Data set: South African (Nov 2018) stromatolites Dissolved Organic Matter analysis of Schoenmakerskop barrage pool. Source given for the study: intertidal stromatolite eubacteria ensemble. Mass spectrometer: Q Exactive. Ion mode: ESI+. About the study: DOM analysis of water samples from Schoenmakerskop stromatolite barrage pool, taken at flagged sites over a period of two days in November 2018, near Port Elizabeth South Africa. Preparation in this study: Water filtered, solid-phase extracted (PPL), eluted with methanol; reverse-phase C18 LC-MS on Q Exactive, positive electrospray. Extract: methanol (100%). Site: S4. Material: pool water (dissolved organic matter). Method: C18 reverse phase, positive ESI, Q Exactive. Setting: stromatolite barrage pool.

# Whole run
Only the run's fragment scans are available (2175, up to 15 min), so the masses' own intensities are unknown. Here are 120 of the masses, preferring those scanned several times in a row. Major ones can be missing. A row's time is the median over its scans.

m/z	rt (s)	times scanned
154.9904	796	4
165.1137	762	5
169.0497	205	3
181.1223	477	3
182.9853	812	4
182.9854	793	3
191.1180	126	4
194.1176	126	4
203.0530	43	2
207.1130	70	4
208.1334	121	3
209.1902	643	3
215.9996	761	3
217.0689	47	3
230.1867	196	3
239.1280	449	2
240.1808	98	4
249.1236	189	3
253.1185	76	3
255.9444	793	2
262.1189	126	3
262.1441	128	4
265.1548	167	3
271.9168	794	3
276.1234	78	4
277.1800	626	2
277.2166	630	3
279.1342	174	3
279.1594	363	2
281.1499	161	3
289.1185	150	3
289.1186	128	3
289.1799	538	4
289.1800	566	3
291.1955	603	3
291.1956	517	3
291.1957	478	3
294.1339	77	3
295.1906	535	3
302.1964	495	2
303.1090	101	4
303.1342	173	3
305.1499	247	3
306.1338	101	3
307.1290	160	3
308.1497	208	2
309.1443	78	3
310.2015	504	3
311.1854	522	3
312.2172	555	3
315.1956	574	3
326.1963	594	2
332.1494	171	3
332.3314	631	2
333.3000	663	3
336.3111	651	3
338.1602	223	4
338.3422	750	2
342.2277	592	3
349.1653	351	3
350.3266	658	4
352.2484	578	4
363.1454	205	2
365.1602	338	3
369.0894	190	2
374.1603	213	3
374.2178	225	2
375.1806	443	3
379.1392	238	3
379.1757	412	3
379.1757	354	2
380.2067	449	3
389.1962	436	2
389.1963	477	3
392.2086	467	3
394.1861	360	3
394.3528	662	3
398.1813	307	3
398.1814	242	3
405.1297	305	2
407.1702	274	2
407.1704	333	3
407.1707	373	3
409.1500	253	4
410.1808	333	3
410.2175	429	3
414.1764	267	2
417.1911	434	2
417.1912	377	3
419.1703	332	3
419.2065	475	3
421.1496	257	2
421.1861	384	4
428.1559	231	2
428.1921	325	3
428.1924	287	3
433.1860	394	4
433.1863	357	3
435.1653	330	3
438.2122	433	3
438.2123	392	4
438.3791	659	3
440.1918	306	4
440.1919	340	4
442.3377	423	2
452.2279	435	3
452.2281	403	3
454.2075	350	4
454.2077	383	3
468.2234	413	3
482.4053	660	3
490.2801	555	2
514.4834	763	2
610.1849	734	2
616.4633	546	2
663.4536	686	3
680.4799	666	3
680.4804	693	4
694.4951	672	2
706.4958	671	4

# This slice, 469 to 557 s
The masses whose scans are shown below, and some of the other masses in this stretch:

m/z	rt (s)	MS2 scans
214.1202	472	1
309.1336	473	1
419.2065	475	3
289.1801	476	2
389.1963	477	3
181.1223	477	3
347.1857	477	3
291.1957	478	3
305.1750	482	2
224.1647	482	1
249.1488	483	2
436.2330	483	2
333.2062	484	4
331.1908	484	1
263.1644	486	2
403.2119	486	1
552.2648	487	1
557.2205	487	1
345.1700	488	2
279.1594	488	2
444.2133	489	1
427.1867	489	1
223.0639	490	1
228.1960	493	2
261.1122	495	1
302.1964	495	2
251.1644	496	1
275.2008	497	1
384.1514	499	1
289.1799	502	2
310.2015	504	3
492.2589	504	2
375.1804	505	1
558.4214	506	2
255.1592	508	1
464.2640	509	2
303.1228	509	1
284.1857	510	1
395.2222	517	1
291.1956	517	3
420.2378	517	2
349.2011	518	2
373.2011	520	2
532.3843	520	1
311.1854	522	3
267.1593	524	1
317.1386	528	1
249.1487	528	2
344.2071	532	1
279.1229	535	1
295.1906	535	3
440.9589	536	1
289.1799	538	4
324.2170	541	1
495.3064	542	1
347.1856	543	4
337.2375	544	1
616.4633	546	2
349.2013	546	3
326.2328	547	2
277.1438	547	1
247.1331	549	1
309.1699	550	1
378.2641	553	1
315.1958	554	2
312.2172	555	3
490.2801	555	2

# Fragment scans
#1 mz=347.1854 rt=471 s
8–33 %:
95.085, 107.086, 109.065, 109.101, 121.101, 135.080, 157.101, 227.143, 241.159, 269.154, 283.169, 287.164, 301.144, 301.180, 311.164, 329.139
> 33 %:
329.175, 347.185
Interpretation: Composition C20H27O5+; not identified further.
Assigned peaks:
  m/z 95.085 C7H11+
  m/z 107.086 C8H11+
  m/z 109.065 C7H9O+
  m/z 109.101 C8H13+
  m/z 157.101 C12H13+
  m/z 227.143 C16H19O+
  m/z 241.159 C17H21O+
  m/z 269.154 C18H21O2+
  m/z 283.169 C19H23O2+
  m/z 287.164 C18H23O3+
  m/z 301.144 C18H21O4+
  m/z 301.180 C19H25O3+
  m/z 311.164 C20H23O3+
  m/z 329.175 C20H25O4+
  m/z 347.185 C20H27O5+ precursor

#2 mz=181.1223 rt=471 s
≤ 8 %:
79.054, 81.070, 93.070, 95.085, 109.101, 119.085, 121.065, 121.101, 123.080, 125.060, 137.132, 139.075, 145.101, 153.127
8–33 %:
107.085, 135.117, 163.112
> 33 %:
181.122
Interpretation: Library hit: Dihydroactinidiolide; C11H16O2; [M+H]+; CC1(C)CCCC2(C)OC(=O)C=C12. Isomers are not excluded.
Assigned peaks:
  m/z 79.054 C6H7+
  m/z 81.070 C6H9+
  m/z 93.070 C7H9+
  m/z 95.085 C7H11+
  m/z 107.085 C8H11+
  m/z 109.101 C8H13+
  m/z 119.085 C9H11+
  m/z 121.065 C8H9O+
  m/z 125.060 C7H9O2+
  m/z 135.117 C10H15+
  m/z 137.132 C10H17+
  m/z 139.075 C8H11O2+
  m/z 145.101 C11H13+
  m/z 153.127 C10H17O+
  m/z 163.112 C11H15O+
  m/z 181.122 C11H17O2+ precursor

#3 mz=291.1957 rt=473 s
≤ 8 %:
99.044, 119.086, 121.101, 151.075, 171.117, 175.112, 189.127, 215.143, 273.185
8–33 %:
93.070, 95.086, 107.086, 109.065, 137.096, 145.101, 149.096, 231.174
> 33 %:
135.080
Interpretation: C18H27O3+; most likely C18H26O3 as [M+H]+. No structure assigned.
Assigned peaks:
  m/z 93.070 C7H9+
  m/z 95.086 C7H11+
  m/z 99.044 C5H7O2+
  m/z 107.086 C8H11+
  m/z 109.065 C7H9O+
  m/z 119.086 C9H11+
  m/z 137.096 C9H13O+
  m/z 145.101 C11H13+
  m/z 149.096 C10H13O+
  m/z 151.075 C9H11O2+
  m/z 171.117 C13H15+
  m/z 175.112 C12H15O+
  m/z 189.127 C13H17O+
  m/z 215.143 C15H19O+
  m/z 231.174 C16H23O+
  m/z 273.185 C18H25O2+
Chance of each structure for C18H26O3 [M+H]+:
  15,16-bisnor-13-oxo-8(17),11Elabdadien-19-oic acid, C=C1CCC2C(C)(C(=O)O)CCCC2(C)C1C=CC(C)=O, p=9%
  CC(=O)C=CC=C(C)C=CC12OC1(C)CC(O)CC2(C)C (in silico), p=4%
  other, p=87%

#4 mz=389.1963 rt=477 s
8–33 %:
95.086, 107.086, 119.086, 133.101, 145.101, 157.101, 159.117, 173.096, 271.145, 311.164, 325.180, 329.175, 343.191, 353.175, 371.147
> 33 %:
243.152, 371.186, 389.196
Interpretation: C22H29O6+; most likely C22H28O6 as [M+H]+. No structure assigned.
Assigned peaks:
  m/z 95.086 C7H11+
  m/z 107.086 C8H11+
  m/z 119.086 C9H11+
  m/z 145.101 C11H13+
  m/z 157.101 C12H13+
  m/z 159.117 C12H15+
  m/z 173.096 C12H13O+
  m/z 311.164 C20H23O3+
  m/z 325.180 C21H25O3+
  m/z 329.175 C20H25O4+
  m/z 343.191 C21H27O4+
  m/z 353.175 C22H25O4+
  m/z 371.186 C22H27O5+
  m/z 389.196 C22H29O6+ precursor

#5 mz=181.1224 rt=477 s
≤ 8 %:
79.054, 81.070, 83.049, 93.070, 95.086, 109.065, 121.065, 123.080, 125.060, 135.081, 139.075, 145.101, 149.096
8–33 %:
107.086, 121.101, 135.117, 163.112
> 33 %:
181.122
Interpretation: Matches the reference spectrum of Dihydroactinidiolide. Formula C11H16O2, ion [M+H]+, structure CC1(C)CCCC2(C)OC(=O)C=C12. (Benzofurans).
Assigned peaks:
  m/z 79.054 C6H7+
  m/z 81.070 C6H9+
  m/z 93.070 C7H9+
  m/z 95.086 C7H11+
  m/z 107.086 C8H11+
  m/z 121.065 C8H9O+
  m/z 125.060 C7H9O2+
  m/z 135.117 C10H15+
  m/z 139.075 C8H11O2+
  m/z 145.101 C11H13+
  m/z 163.112 C11H15O+
  m/z 181.122 C11H17O2+ precursor

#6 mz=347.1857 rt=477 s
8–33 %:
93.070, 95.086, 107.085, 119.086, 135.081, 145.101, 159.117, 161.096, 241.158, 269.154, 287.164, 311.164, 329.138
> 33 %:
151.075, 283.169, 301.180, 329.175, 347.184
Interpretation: Composition C20H27O5+; not identified further.
Assigned peaks:
  m/z 93.070 C7H9+
  m/z 95.086 C7H11+
  m/z 107.085 C8H11+
  m/z 119.086 C9H11+
  m/z 145.101 C11H13+
  m/z 151.075 C9H11O2+
  m/z 159.117 C12H15+
  m/z 161.096 C11H13O+
  m/z 241.158 C17H21O+
  m/z 269.154 C18H21O2+
  m/z 283.169 C19H23O2+
  m/z 287.164 C18H23O3+
  m/z 301.180 C19H25O3+
  m/z 311.164 C20H23O3+
  m/z 329.175 C20H25O4+
  m/z 347.184 C20H27O5+ precursor

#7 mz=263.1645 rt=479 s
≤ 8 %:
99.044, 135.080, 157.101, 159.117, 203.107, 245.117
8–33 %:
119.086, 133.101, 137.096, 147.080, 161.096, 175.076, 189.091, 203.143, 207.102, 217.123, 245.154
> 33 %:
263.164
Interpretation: Composition C16H23O3+; not identified further.
Assigned peaks:
  m/z 99.044 C5H7O2+
  m/z 119.086 C9H11+
  m/z 137.096 C9H13O+
  m/z 147.080 C10H11O+
  m/z 157.101 C12H13+
  m/z 159.117 C12H15+
  m/z 161.096 C11H13O+
  m/z 175.076 C11H11O2+
  m/z 189.091 C12H13O2+
  m/z 203.107 C13H15O2+
  m/z 203.143 C14H19O+
  m/z 207.102 C12H15O3+
  m/z 217.123 C14H17O2+
  m/z 245.154 C16H21O2+
  m/z 263.164 C16H23O3+ precursor

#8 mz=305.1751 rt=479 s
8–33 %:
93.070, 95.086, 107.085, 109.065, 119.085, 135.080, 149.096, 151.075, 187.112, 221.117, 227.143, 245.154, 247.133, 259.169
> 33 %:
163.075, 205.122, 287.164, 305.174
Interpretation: Composition C18H25O4+; not identified further.
Assigned peaks:
  m/z 93.070 C7H9+
  m/z 95.086 C7H11+
  m/z 107.085 C8H11+
  m/z 109.065 C7H9O+
  m/z 119.085 C9H11+
  m/z 149.096 C10H13O+
  m/z 151.075 C9H11O2+
  m/z 163.075 C10H11O2+
  m/z 187.112 C13H15O+
  m/z 205.122 C13H17O2+
  m/z 221.117 C13H17O3+
  m/z 227.143 C16H19O+
  m/z 245.154 C16H21O2+
  m/z 247.133 C15H19O3+
  m/z 259.169 C17H23O2+
  m/z 287.164 C18H23O3+
  m/z 305.174 C18H25O4+ precursor

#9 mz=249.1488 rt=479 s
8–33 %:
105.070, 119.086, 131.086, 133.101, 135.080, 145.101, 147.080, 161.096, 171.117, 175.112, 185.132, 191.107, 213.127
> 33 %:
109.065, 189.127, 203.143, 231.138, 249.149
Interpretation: C15H21O3+; most likely C15H20O3 as [M+H]+. No structure assigned. Likely class: Prenol lipids.
Assigned peaks:
  m/z 105.070 C8H9+
  m/z 109.065 C7H9O+
  m/z 119.086 C9H11+
  m/z 131.086 C10H11+
  m/z 145.101 C11H13+
  m/z 147.080 C10H11O+
  m/z 161.096 C11H13O+
  m/z 171.117 C13H15+
  m/z 175.112 C12H15O+
  m/z 185.132 C14H17+
  m/z 189.127 C13H17O+
  m/z 191.107 C12H15O2+
  m/z 203.143 C14H19O+
  m/z 213.127 C15H17O+
  m/z 231.138 C15H19O2+
  m/z 249.149 C15H21O3+ precursor

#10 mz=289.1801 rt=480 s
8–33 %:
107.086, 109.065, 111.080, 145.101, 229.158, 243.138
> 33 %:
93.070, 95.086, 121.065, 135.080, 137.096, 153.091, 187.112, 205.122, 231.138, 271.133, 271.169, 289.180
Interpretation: Composition C18H25O3+; not identified further.
Assigned peaks:
  m/z 93.070 C7H9+
  m/z 95.086 C7H11+
  m/z 107.086 C8H11+
  m/z 109.065 C7H9O+
  m/z 111.080 C7H11O+
  m/z 121.065 C8H9O+
  m/z 137.096 C9H13O+
  m/z 145.101 C11H13+
  m/z 153.091 C9H13O2+
  m/z 187.112 C13H15O+
  m/z 205.122 C13H17O2+
  m/z 229.158 C16H21O+
  m/z 231.138 C15H19O2+
  m/z 243.138 C16H19O2+
  m/z 271.169 C18H23O2+
  m/z 289.180 C18H25O3+ precursor

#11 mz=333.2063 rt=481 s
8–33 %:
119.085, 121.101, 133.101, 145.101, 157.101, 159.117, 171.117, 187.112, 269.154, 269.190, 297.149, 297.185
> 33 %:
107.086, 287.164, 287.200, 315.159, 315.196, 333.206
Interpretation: Composition C20H29O4+; not identified further.
Assigned peaks:
  m/z 107.086 C8H11+
  m/z 119.085 C9H11+
  m/z 145.101 C11H13+
  m/z 157.101 C12H13+
  m/z 159.117 C12H15+
  m/z 171.117 C13H15+
  m/z 187.112 C13H15O+
  m/z 269.154 C18H21O2+
  m/z 269.190 C19H25O+
  m/z 287.164 C18H23O3+
  m/z 287.200 C19H27O2+
  m/z 297.185 C20H25O2+
  m/z 315.196 C20H27O3+
  m/z 333.206 C20H29O4+ precursor

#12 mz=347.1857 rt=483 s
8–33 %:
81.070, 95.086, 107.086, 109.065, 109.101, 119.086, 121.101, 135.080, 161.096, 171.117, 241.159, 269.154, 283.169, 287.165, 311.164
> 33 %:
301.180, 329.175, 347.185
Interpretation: Composition C20H27O5+; not identified further.
Assigned peaks:
  m/z 81.070 C6H9+
  m/z 95.086 C7H11+
  m/z 107.086 C8H11+
  m/z 109.065 C7H9O+
  m/z 109.101 C8H13+
  m/z 119.086 C9H11+
  m/z 161.096 C11H13O+
  m/z 171.117 C13H15+
  m/z 241.159 C17H21O+
  m/z 269.154 C18H21O2+
  m/z 283.169 C19H23O2+
  m/z 287.165 C18H23O3+
  m/z 301.180 C19H25O3+
  m/z 311.164 C20H23O3+
  m/z 329.175 C20H25O4+
  m/z 347.185 C20H27O5+ precursor

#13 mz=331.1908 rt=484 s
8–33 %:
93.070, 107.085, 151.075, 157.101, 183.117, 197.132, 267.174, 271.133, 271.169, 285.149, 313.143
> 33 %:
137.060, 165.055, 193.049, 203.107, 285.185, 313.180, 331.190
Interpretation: Composition C20H27O4+; not identified further.
Assigned peaks:
  m/z 93.070 C7H9+
  m/z 107.085 C8H11+
  m/z 137.060 C8H9O2+
  m/z 151.075 C9H11O2+
  m/z 157.101 C12H13+
  m/z 165.055 C9H9O3+
  m/z 183.117 C14H15+
  m/z 193.049 C10H9O4+
  m/z 197.132 C15H17+
  m/z 203.107 C13H15O2+
  m/z 267.174 C19H23O+
  m/z 271.133 C17H19O3+
  m/z 271.169 C18H23O2+
  m/z 285.149 C18H21O3+
  m/z 285.185 C19H25O2+
  m/z 313.180 C20H25O3+
  m/z 331.190 C20H27O4+ precursor

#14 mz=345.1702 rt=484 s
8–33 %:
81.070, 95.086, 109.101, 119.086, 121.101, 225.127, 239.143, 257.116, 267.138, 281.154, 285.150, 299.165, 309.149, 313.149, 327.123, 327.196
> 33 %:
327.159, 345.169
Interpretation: Composition C20H25O5+; not identified further.
Assigned peaks:
  m/z 81.070 C6H9+
  m/z 95.086 C7H11+
  m/z 109.101 C8H13+
  m/z 119.086 C9H11+
  m/z 225.127 C16H17O+
  m/z 239.143 C17H19O+
  m/z 267.138 C18H19O2+
  m/z 281.154 C19H21O2+
  m/z 299.165 C19H23O3+
  m/z 309.149 C20H21O3+
  m/z 327.159 C20H23O4+
  m/z 345.169 C20H25O5+ precursor

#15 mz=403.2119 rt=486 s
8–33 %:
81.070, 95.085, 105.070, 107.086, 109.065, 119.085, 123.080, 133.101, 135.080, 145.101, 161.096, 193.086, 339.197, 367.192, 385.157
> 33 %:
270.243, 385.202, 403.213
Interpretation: Tentative composition C23H31O6+.
Assigned peaks:
  m/z 81.070 C6H9+
  m/z 95.085 C7H11+
  m/z 105.070 C8H9+
  m/z 107.086 C8H11+
  m/z 109.065 C7H9O+
  m/z 119.085 C9H11+
  m/z 145.101 C11H13+
  m/z 161.096 C11H13O+
  m/z 193.086 C11H13O3+
  m/z 385.202 C23H29O5+
  m/z 403.213 C23H31O6+ precursor

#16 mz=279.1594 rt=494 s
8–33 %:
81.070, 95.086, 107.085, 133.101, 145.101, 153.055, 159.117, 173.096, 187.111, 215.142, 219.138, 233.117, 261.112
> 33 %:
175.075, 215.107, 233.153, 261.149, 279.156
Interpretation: Tentative composition C14H24NaO4+.
Assigned peaks:
  m/z 81.070 C6H9+
  m/z 95.086 C7H11+
  m/z 107.085 C8H11+
  m/z 145.101 C11H13+
  m/z 153.055 C8H9O3+
  m/z 159.117 C12H15+
  m/z 173.096 C12H13O+
  m/z 187.111 C13H15O+
  m/z 219.138 C14H19O2+
  m/z 279.156 C14H24NaO4+ precursor

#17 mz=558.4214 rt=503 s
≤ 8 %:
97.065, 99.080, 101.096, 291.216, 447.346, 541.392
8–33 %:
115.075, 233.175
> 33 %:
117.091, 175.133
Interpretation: Tentatively PPG (9), CC(O)COC(C)COC(C)COC(C)COC(C)COC(C)COC(C)COC(C)COC(C)CO (C27H56O10, [M+NH4]+).
Assigned peaks:
  m/z 99.080 C6H11O+
  m/z 115.075 C6H11O2+
  m/z 117.091 C6H13O2+
  m/z 175.133 C9H19O3+
  m/z 233.175 C12H25O4+
Chance of each structure for C27H56O10 [M+NH4]+:
  PPG (9), CC(O)COC(C)COC(C)COC(C)COC(C)COC(C)COC(C)COC(C)COC(C)CO, p=66%
  other, p=34%

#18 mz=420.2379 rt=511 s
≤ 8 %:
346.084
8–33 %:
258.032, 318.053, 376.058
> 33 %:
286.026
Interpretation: Composition C23H34NO6+; not identified further. This scan alone may not settle the call. Much of the strong signal is not assigned to this ion.

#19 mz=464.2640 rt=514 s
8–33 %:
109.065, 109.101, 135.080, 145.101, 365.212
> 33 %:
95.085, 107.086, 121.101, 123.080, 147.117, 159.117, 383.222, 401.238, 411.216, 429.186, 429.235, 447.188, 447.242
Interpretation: C25H38NO7+; most likely C25H34O7 as [M+NH4]+. No structure assigned.
Assigned peaks:
  m/z 95.085 C7H11+
  m/z 107.086 C8H11+
  m/z 109.065 C7H9O+
  m/z 109.101 C8H13+
  m/z 145.101 C11H13+
  m/z 147.117 C11H15+
  m/z 159.117 C12H15+
  m/z 365.212 C24H29O3+
  m/z 383.222 C24H31O4+
  m/z 411.216 C25H31O5+

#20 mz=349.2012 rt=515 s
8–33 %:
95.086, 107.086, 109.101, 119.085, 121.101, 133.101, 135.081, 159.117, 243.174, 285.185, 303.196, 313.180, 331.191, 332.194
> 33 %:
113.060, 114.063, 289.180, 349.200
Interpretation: C20H29O5+; most likely C20H28O5 as [M+H]+. No structure assigned.
Assigned peaks:
  m/z 95.086 C7H11+
  m/z 107.086 C8H11+
  m/z 109.101 C8H13+
  m/z 113.060 C6H9O2+
  m/z 119.085 C9H11+
  m/z 159.117 C12H15+
  m/z 243.174 C17H23O+
  m/z 285.185 C19H25O2+
  m/z 289.180 C18H25O3+
  m/z 303.196 C19H27O3+
  m/z 313.180 C20H25O3+
  m/z 331.191 C20H27O4+
  m/z 349.200 C20H29O5+ precursor

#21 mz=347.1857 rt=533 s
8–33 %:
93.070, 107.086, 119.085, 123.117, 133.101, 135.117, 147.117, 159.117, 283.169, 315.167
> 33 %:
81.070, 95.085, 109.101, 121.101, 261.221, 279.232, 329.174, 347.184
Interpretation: Composition C20H27O5+; not identified further. Likely class: Prenol lipids.
Assigned peaks:
  m/z 81.070 C6H9+
  m/z 93.070 C7H9+
  m/z 95.085 C7H11+
  m/z 107.086 C8H11+
  m/z 109.101 C8H13+
  m/z 119.085 C9H11+
  m/z 123.117 C9H15+
  m/z 135.117 C10H15+
  m/z 147.117 C11H15+
  m/z 159.117 C12H15+
  m/z 283.169 C19H23O2+
  m/z 329.174 C20H25O4+
  m/z 347.184 C20H27O5+ precursor

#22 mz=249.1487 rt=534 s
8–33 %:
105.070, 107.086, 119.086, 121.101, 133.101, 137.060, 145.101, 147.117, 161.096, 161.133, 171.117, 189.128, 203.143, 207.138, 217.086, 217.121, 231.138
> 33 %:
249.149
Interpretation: C15H21O3+; most likely C15H20O3 as [M+H]+. No structure assigned.
Assigned peaks:
  m/z 105.070 C8H9+
  m/z 107.086 C8H11+
  m/z 119.086 C9H11+
  m/z 137.060 C8H9O2+
  m/z 145.101 C11H13+
  m/z 147.117 C11H15+
  m/z 161.096 C11H13O+
  m/z 161.133 C12H17+
  m/z 171.117 C13H15+
  m/z 189.128 C13H17O+
  m/z 203.143 C14H19O+
  m/z 207.138 C13H19O2+
  m/z 217.121 C14H17O2+
  m/z 231.138 C15H19O2+
  m/z 249.149 C15H21O3+ precursor

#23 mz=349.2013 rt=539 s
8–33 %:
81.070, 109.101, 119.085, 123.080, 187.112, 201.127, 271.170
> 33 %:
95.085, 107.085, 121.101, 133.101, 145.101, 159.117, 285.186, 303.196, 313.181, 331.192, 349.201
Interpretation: C20H29O5+; most likely C20H28O5 as [M+H]+. No structure assigned.
Assigned peaks:
  m/z 81.070 C6H9+
  m/z 95.085 C7H11+
  m/z 107.085 C8H11+
  m/z 109.101 C8H13+
  m/z 119.085 C9H11+
  m/z 145.101 C11H13+
  m/z 159.117 C12H15+
  m/z 187.112 C13H15O+
  m/z 201.127 C14H17O+
  m/z 303.196 C19H27O3+
  m/z 349.201 C20H29O5+ precursor

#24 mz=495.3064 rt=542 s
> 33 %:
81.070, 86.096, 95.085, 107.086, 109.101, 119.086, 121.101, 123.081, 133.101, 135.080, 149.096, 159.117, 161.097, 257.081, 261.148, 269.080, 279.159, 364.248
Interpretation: Tentative composition C26H43N2O7+.
Assigned peaks:
  m/z 81.070 C6H9+
  m/z 86.096 C5H12N+
  m/z 95.085 C7H11+
  m/z 107.086 C8H11+
  m/z 109.101 C8H13+
  m/z 119.086 C9H11+
  m/z 149.096 C10H13O+
  m/z 159.117 C12H15+
  m/z 161.097 C11H13O+
  m/z 257.081 C15H13O4+
  m/z 261.148 C16H21O3+
  m/z 279.159 C16H23O4+
  m/z 364.248 C21H34NO4+

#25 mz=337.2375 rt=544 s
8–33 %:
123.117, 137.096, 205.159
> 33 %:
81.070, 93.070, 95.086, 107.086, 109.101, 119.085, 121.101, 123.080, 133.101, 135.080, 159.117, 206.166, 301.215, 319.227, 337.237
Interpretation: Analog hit: FA 18:2;O3 | [M+H-2H2O]+ | delta +44.0262 | +C2H4O. Ion formula C20H33O4+. Treat the relationship as a lead only.
Assigned peaks:
  m/z 81.070 C6H9+
  m/z 93.070 C7H9+
  m/z 95.086 C7H11+
  m/z 107.086 C8H11+
  m/z 109.101 C8H13+
  m/z 119.085 C9H11+
  m/z 123.117 C9H15+
  m/z 137.096 C9H13O+
  m/z 159.117 C12H15+
  m/z 205.159 C14H21O+
  m/z 301.215 C20H29O2+
  m/z 319.227 C20H31O3+
  m/z 337.237 C20H33O4+ precursor

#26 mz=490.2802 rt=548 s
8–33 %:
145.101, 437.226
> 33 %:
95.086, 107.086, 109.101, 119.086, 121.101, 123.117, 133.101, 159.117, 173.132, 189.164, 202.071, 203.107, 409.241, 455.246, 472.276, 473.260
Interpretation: Tentative composition C27H40NO7+. This scan alone may not settle the call.
Assigned peaks:
  m/z 95.086 C7H11+
  m/z 107.086 C8H11+
  m/z 109.101 C8H13+
  m/z 119.086 C9H11+
  m/z 123.117 C9H15+
  m/z 145.101 C11H13+
  m/z 159.117 C12H15+
  m/z 173.132 C13H17+
  m/z 189.164 C14H21+
  m/z 202.071 C8H12NO5+
  m/z 203.107 C13H15O2+

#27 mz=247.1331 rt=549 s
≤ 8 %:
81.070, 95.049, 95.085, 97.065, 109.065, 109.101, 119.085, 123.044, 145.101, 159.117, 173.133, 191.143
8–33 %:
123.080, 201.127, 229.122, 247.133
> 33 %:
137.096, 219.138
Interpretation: Composition C15H19O3+; not identified further.
Assigned peaks:
  m/z 81.070 C6H9+
  m/z 95.049 C6H7O+
  m/z 95.085 C7H11+
  m/z 97.065 C6H9O+
  m/z 109.065 C7H9O+
  m/z 109.101 C8H13+
  m/z 119.085 C9H11+
  m/z 123.044 C7H7O2+
  m/z 137.096 C9H13O+
  m/z 145.101 C11H13+
  m/z 159.117 C12H15+
  m/z 173.133 C13H17+
  m/z 191.143 C13H19O+
  m/z 201.127 C14H17O+
  m/z 219.138 C14H19O2+
  m/z 229.122 C15H17O2+
  m/z 247.133 C15H19O3+ precursor

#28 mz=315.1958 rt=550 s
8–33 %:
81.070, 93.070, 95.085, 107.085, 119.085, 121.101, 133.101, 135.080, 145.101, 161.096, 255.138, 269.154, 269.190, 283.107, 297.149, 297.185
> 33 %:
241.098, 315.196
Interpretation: Composition C20H27O3+; not identified further.
Assigned peaks:
  m/z 81.070 C6H9+
  m/z 93.070 C7H9+
  m/z 95.085 C7H11+
  m/z 107.085 C8H11+
  m/z 119.085 C9H11+
  m/z 145.101 C11H13+
  m/z 161.096 C11H13O+
  m/z 255.138 C17H19O2+
  m/z 269.154 C18H21O2+
  m/z 269.190 C19H25O+
  m/z 297.185 C20H25O2+
  m/z 315.196 C20H27O3+ precursor

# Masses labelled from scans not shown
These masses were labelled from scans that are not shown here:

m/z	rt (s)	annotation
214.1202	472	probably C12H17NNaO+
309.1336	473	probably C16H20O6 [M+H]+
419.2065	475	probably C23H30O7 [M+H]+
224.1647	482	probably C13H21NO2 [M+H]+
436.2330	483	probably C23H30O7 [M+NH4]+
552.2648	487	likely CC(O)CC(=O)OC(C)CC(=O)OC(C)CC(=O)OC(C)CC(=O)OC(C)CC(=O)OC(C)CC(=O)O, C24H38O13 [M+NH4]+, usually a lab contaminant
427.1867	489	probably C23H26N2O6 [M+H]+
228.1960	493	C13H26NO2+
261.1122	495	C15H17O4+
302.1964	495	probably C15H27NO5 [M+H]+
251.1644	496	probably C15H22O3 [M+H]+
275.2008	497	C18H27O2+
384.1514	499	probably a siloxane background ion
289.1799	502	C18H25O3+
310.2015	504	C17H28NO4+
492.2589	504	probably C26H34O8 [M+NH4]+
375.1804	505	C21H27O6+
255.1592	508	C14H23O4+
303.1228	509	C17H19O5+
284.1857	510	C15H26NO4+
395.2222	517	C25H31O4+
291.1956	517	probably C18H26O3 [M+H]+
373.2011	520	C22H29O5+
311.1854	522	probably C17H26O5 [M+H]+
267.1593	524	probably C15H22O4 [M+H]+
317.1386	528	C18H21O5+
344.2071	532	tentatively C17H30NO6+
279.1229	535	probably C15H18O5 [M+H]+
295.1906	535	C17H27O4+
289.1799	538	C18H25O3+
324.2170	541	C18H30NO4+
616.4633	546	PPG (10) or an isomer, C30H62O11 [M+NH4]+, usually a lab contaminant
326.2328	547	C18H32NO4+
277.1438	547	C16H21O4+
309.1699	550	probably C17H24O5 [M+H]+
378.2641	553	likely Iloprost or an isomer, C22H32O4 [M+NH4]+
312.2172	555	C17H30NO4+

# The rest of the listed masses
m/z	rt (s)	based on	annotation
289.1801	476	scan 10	C18H25O3+
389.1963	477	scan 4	probably C22H28O6 [M+H]+
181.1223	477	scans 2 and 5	putatively Dihydroactinidiolide, C11H16O2 [M+H]+
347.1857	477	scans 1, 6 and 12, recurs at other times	C20H27O5+ (perhaps background, or a peak's tail)
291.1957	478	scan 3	probably C18H26O3 [M+H]+
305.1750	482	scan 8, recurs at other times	C18H25O4+ (perhaps background, or a peak's tail)
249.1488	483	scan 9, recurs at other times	probably C15H20O3 [M+H]+ (perhaps background, or a peak's tail)
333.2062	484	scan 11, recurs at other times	C20H29O4+ (perhaps background, or a peak's tail)
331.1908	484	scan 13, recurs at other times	C20H27O4+ (perhaps background, or a peak's tail)
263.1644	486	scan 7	C16H23O3+
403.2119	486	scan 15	tentatively C23H31O6+
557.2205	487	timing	probably [M+Na]+ of the molecule that gives 552.2648 (C24H38O13), usually a lab contaminant
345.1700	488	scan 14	C20H25O5+
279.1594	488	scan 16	tentatively C14H24NaO4+
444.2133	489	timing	probably [M+NH4]+ of the molecule that gives 427.1867 (C23H26N2O6)
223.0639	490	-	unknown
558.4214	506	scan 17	tentatively PPG (9), C27H56O10 [M+NH4]+, usually a lab contaminant
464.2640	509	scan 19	probably C25H34O7 [M+NH4]+
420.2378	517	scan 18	probably C23H34NO6+ (the spectrum may be mixed)
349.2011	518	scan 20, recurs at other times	probably C20H28O5 [M+H]+ (perhaps background, or a peak's tail)
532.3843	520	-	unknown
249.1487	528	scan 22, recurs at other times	probably C15H20O3 [M+H]+ (perhaps background, or a peak's tail)
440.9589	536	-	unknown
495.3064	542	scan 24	tentatively C26H43N2O7+
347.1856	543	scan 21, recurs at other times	C20H27O5+ (perhaps background, or a peak's tail)
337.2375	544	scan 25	C20H33O4+
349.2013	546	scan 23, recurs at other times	probably C20H28O5 [M+H]+ (perhaps background, or a peak's tail)
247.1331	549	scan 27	C15H19O3+
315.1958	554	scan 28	C20H27O3+
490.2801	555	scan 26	tentatively C27H40NO7+

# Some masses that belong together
- At 487 s, 2 masses probably come from one molecule, likely CC(O)CC(=O)OC(C)CC(=O)OC(C)CC(=O)OC(C)CC(=O)OC(C)CC(=O)OC(C)CC(=O)O (C24H38O13), usually a lab contaminant: 552.2648 [M+NH4]+ and 557.2205 [M+Na]+.
- At 489 s, 2 masses probably come from one molecule, C23H26N2O6: 427.1867 [M+H]+ and 444.2133 [M+NH4]+.